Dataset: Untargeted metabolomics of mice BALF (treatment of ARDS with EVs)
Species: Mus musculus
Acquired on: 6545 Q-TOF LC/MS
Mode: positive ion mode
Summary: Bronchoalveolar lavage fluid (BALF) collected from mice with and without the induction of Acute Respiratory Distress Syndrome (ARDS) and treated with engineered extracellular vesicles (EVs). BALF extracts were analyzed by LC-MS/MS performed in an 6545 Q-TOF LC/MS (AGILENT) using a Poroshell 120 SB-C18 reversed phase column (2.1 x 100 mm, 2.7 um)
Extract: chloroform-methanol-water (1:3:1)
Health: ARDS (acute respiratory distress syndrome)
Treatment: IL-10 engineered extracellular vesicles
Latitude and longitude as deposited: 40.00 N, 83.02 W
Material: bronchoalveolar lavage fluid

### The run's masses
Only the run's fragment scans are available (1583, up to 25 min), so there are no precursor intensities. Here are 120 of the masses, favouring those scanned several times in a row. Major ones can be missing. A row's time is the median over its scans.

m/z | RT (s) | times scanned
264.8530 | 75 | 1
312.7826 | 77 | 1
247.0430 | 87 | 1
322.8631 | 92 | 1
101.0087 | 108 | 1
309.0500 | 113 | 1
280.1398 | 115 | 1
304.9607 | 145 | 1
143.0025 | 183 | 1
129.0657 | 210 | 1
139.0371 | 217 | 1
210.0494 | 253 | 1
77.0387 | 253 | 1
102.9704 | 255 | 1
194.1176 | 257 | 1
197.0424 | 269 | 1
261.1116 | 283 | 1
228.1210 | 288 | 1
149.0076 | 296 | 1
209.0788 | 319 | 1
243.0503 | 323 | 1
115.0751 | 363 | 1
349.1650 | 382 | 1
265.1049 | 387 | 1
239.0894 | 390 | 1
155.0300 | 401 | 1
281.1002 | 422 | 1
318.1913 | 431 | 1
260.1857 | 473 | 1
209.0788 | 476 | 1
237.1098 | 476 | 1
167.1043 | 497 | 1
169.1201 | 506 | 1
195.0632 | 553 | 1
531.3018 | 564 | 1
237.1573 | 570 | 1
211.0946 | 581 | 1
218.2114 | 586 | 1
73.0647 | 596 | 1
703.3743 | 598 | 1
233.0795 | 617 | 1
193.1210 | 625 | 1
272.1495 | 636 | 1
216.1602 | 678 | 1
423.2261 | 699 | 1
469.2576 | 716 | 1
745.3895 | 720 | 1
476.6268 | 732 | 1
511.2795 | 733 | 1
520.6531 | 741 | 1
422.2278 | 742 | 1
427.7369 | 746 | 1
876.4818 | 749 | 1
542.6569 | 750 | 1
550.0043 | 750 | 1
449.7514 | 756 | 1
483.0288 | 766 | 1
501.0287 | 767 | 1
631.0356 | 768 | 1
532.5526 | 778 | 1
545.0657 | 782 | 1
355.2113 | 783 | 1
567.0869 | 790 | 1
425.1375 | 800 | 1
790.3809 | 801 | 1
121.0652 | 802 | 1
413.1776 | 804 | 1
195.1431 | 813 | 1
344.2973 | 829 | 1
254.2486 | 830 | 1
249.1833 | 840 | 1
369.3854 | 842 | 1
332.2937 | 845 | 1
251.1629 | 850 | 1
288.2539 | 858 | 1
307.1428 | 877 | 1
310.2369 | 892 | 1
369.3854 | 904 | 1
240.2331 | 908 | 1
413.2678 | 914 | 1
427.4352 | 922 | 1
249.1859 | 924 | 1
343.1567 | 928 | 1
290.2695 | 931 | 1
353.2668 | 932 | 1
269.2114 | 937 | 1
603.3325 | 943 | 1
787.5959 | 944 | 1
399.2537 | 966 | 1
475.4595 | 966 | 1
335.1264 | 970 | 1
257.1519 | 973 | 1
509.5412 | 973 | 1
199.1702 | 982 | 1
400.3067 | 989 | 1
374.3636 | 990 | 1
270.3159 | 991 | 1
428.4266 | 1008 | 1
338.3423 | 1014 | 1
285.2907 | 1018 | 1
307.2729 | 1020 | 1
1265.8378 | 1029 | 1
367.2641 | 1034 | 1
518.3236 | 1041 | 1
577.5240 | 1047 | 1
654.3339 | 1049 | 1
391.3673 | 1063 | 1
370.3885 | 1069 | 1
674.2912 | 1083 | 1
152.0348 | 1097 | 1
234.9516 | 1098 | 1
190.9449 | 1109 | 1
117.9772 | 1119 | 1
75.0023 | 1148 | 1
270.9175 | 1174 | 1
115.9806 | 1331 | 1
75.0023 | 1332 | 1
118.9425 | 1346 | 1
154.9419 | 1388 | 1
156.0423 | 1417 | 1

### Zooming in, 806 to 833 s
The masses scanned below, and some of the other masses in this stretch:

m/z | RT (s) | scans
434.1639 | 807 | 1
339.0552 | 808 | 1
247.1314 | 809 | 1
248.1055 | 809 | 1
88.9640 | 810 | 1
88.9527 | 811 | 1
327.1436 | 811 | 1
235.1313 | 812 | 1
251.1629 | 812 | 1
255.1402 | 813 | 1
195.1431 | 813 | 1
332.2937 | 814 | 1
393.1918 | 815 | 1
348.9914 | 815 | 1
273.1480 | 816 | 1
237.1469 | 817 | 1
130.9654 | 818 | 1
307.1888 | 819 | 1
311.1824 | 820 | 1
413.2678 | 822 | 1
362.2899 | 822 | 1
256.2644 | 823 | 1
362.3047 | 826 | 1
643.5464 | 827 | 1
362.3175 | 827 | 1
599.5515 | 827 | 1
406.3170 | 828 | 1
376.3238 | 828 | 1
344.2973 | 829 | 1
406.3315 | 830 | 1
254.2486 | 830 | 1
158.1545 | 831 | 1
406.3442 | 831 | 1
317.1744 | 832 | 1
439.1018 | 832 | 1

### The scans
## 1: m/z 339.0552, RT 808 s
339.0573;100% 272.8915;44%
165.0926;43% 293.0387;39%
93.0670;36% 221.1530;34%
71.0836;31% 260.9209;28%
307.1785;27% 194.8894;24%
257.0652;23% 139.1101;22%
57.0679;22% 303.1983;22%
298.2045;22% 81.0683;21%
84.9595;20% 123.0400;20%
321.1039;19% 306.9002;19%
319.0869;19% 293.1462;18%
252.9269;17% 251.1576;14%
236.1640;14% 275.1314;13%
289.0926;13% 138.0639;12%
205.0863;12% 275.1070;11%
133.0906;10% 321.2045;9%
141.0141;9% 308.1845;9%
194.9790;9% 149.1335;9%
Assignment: No formula scored well. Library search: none.

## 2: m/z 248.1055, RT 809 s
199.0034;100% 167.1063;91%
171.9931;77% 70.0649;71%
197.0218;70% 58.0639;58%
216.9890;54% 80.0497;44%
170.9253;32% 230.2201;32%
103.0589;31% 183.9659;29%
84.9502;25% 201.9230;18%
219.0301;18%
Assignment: No formula scored well. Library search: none.

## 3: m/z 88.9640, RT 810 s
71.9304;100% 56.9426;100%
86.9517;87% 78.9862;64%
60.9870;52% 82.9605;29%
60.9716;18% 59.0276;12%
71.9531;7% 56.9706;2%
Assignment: Reads as inorganic or metal-containing ion. Estimated probability 0.80.

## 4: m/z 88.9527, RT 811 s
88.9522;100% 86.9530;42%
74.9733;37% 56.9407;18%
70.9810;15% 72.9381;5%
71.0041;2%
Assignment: Reads as inorganic or metal-containing ion. This scan alone may not settle the call. Estimated probability 0.66.

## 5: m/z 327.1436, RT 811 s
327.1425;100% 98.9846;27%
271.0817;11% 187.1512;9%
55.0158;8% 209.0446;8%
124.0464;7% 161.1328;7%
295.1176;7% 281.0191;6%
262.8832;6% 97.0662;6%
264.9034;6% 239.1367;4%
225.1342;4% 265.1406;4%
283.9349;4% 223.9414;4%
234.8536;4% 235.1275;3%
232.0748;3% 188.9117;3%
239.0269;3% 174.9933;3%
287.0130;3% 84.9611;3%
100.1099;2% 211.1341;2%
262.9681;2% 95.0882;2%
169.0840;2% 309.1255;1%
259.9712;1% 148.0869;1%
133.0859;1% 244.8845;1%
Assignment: Tentative composition C14H24NaO7+. This ion alone may not settle the call.

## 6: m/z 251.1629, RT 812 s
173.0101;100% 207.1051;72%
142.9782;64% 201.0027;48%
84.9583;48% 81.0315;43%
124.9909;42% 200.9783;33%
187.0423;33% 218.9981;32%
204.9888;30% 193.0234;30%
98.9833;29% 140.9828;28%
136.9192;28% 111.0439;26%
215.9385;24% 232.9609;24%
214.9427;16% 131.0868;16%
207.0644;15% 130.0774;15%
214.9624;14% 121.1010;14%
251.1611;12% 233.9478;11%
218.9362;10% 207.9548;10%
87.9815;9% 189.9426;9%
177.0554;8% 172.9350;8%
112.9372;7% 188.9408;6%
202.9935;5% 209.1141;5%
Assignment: No formula scored well. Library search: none.

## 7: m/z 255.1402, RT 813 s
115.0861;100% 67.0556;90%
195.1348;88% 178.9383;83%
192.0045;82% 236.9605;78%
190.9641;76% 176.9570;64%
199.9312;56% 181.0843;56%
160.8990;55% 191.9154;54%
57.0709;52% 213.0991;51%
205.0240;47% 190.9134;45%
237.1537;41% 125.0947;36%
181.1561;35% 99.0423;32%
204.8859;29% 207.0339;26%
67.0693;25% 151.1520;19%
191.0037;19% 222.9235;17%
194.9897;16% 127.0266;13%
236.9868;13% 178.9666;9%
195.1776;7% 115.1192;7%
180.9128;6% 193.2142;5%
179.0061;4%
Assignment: No formula scored well. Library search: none.

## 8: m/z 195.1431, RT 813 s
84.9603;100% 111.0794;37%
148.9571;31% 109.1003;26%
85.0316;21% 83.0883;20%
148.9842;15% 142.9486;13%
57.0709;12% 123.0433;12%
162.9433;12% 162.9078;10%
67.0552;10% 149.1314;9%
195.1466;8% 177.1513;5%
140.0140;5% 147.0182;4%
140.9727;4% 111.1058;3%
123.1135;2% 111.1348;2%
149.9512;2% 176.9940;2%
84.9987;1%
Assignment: No formula scored well. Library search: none.

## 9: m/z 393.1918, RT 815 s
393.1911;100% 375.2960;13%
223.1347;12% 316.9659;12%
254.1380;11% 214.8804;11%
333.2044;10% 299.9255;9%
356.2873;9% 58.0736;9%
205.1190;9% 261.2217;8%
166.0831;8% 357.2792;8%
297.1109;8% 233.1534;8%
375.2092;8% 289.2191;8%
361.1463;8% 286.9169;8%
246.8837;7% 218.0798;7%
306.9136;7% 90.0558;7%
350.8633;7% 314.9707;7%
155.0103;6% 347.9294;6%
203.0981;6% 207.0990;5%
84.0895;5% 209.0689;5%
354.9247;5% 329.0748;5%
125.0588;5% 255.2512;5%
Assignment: No formula scored well. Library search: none.

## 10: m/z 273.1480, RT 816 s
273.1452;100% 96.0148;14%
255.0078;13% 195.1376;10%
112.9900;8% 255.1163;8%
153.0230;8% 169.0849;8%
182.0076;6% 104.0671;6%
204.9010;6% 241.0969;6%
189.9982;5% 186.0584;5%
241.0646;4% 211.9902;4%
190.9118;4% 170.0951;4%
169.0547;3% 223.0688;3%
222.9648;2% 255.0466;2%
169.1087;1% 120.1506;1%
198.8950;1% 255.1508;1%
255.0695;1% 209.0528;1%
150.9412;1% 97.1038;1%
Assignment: Tentative composition C15H22NaO3+. This ion alone may not settle the call.

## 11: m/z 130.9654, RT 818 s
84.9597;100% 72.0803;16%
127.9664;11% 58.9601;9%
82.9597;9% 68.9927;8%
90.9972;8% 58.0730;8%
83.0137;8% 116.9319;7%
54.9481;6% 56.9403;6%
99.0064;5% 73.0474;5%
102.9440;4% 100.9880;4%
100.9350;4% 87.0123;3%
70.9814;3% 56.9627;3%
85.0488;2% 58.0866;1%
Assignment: Reads as inorganic or metal-containing ion. This scan alone may not settle the call. Estimated probability 0.74.

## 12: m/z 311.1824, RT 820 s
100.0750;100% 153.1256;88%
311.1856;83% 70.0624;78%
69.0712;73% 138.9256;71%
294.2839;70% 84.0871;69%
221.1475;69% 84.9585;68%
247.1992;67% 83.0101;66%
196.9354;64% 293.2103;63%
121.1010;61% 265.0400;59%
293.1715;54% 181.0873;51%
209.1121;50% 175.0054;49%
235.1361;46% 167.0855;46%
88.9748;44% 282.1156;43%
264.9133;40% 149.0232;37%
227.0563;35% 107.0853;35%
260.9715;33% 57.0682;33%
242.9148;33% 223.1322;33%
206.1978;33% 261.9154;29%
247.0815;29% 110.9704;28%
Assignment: Mass differences fit H2O to 293.1715. No formula scored well. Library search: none.

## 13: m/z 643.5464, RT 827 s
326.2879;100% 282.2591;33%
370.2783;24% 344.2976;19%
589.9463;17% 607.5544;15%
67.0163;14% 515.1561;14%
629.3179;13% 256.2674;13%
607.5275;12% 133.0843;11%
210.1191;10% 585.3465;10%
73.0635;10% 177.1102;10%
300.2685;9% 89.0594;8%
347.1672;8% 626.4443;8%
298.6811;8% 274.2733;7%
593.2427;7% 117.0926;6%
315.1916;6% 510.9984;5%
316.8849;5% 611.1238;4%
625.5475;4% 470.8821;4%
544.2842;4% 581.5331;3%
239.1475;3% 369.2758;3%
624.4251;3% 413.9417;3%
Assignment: Mass differences fit 2 H2O to 607.5275. No formula scored well. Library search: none.

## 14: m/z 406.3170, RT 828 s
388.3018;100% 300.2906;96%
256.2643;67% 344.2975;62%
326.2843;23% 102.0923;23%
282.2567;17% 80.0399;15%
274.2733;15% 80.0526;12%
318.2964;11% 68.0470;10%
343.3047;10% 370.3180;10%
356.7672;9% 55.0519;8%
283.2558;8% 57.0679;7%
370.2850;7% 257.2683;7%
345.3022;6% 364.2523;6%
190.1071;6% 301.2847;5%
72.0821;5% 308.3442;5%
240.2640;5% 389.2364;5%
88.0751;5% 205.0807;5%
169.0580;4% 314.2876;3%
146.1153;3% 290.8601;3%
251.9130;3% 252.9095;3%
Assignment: Mass differences fit C5H8O4 to 274.2733. No formula scored well. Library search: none.

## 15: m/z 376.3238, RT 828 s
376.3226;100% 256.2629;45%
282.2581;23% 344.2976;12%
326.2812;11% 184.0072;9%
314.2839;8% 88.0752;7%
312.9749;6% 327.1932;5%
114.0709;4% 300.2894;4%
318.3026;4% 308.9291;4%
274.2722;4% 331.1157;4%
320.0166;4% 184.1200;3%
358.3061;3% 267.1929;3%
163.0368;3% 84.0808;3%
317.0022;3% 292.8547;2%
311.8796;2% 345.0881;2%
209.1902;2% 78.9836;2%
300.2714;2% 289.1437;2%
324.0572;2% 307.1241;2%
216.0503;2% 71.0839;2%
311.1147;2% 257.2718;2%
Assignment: Ion formula C24H42NO2+; adduct and structure open. This scan alone may not settle the call. Estimated probability 0.91.
Chance of each structure: methyl 4-(hexadecylamino)benzoate, CCCCCCCCCCCCCCCCNc1ccc(C(=O)OC)cc1 as [M+H]+ (0.11) | 1-Phenyloctadecane-1,3-dione, CCCCCCCCCCCCCCCC(=O)CC(=O)c1ccccc1 as [M+NH4]+ (0.05) | N-[(1R)-2-hydroxy-1-phenylethyl]hexadecanamide, CCCCCCCCCCCCCCCC(=O)NC(CO)c1ccccc1 as [M+H]+ (0.04) | none of these (0.80)
Peaks: 376.3226 C24H42NO2+ (precursor) | 344.2976 C23H38NO+ (CH4O lost) | 314.2839 C22H36N+ (C2H6O2 lost) | 300.2894 C18H38NO2+ (C6H4 lost) | 300.2714 C21H34N+ (C3H8O2 lost) | 256.2629 C16H34NO+ | 209.1902 C14H25O+ | 88.0752 C4H10NO+ | 84.0808 C5H10N+

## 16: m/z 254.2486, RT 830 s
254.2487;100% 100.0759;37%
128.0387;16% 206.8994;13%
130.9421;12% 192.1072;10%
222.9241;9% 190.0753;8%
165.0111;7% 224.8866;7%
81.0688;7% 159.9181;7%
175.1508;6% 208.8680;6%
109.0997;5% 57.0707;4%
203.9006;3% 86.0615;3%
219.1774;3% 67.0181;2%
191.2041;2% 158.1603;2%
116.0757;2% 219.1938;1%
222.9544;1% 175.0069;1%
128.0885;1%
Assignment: Ion C16H32NO+, likely [M+H]+ of C16H31NO; structure open.

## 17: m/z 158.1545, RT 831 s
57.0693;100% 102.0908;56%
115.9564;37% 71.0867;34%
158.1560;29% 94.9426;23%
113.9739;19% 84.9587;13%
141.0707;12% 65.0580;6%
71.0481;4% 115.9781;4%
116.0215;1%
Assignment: Ion C9H20NO+, likely [M+H]+ of C9H19NO; structure open. Estimated probability 0.94.
Peaks: 158.1560 C9H20NO+ (precursor) | 102.0908 C5H12NO+ (C4H8 lost) | 71.0867 C5H11+ (C4H9NO lost) | 71.0481 C4H7O+ (C5H13N lost) | 57.0693 C4H9+

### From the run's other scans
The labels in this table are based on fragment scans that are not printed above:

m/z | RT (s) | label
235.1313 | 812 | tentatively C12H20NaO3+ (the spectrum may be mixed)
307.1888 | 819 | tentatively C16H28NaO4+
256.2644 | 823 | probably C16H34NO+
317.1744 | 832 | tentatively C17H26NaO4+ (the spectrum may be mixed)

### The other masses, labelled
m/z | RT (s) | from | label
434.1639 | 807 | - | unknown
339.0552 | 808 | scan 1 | unknown
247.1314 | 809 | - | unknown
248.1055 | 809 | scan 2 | unknown
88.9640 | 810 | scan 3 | probably an inorganic or metal-containing ion
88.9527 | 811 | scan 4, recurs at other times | probably an inorganic or metal-containing ion (perhaps background, or a peak's tail)
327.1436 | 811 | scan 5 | tentatively C14H24NaO7+
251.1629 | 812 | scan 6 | unknown
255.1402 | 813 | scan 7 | unknown
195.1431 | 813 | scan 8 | unknown
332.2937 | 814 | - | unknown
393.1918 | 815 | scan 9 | unknown
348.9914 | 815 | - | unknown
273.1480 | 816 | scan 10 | tentatively C15H22NaO3+
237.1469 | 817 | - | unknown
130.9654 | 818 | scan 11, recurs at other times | probably an inorganic or metal-containing ion (perhaps background, or a peak's tail)
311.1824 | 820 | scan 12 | unknown
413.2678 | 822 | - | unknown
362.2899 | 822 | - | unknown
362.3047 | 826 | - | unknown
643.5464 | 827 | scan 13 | unknown
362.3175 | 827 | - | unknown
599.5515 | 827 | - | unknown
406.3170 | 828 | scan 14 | unknown
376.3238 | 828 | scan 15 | probably C24H42NO2+
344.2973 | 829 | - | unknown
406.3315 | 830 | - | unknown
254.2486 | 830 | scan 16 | probably C16H31NO [M+H]+
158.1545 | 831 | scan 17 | probably C9H19NO [M+H]+
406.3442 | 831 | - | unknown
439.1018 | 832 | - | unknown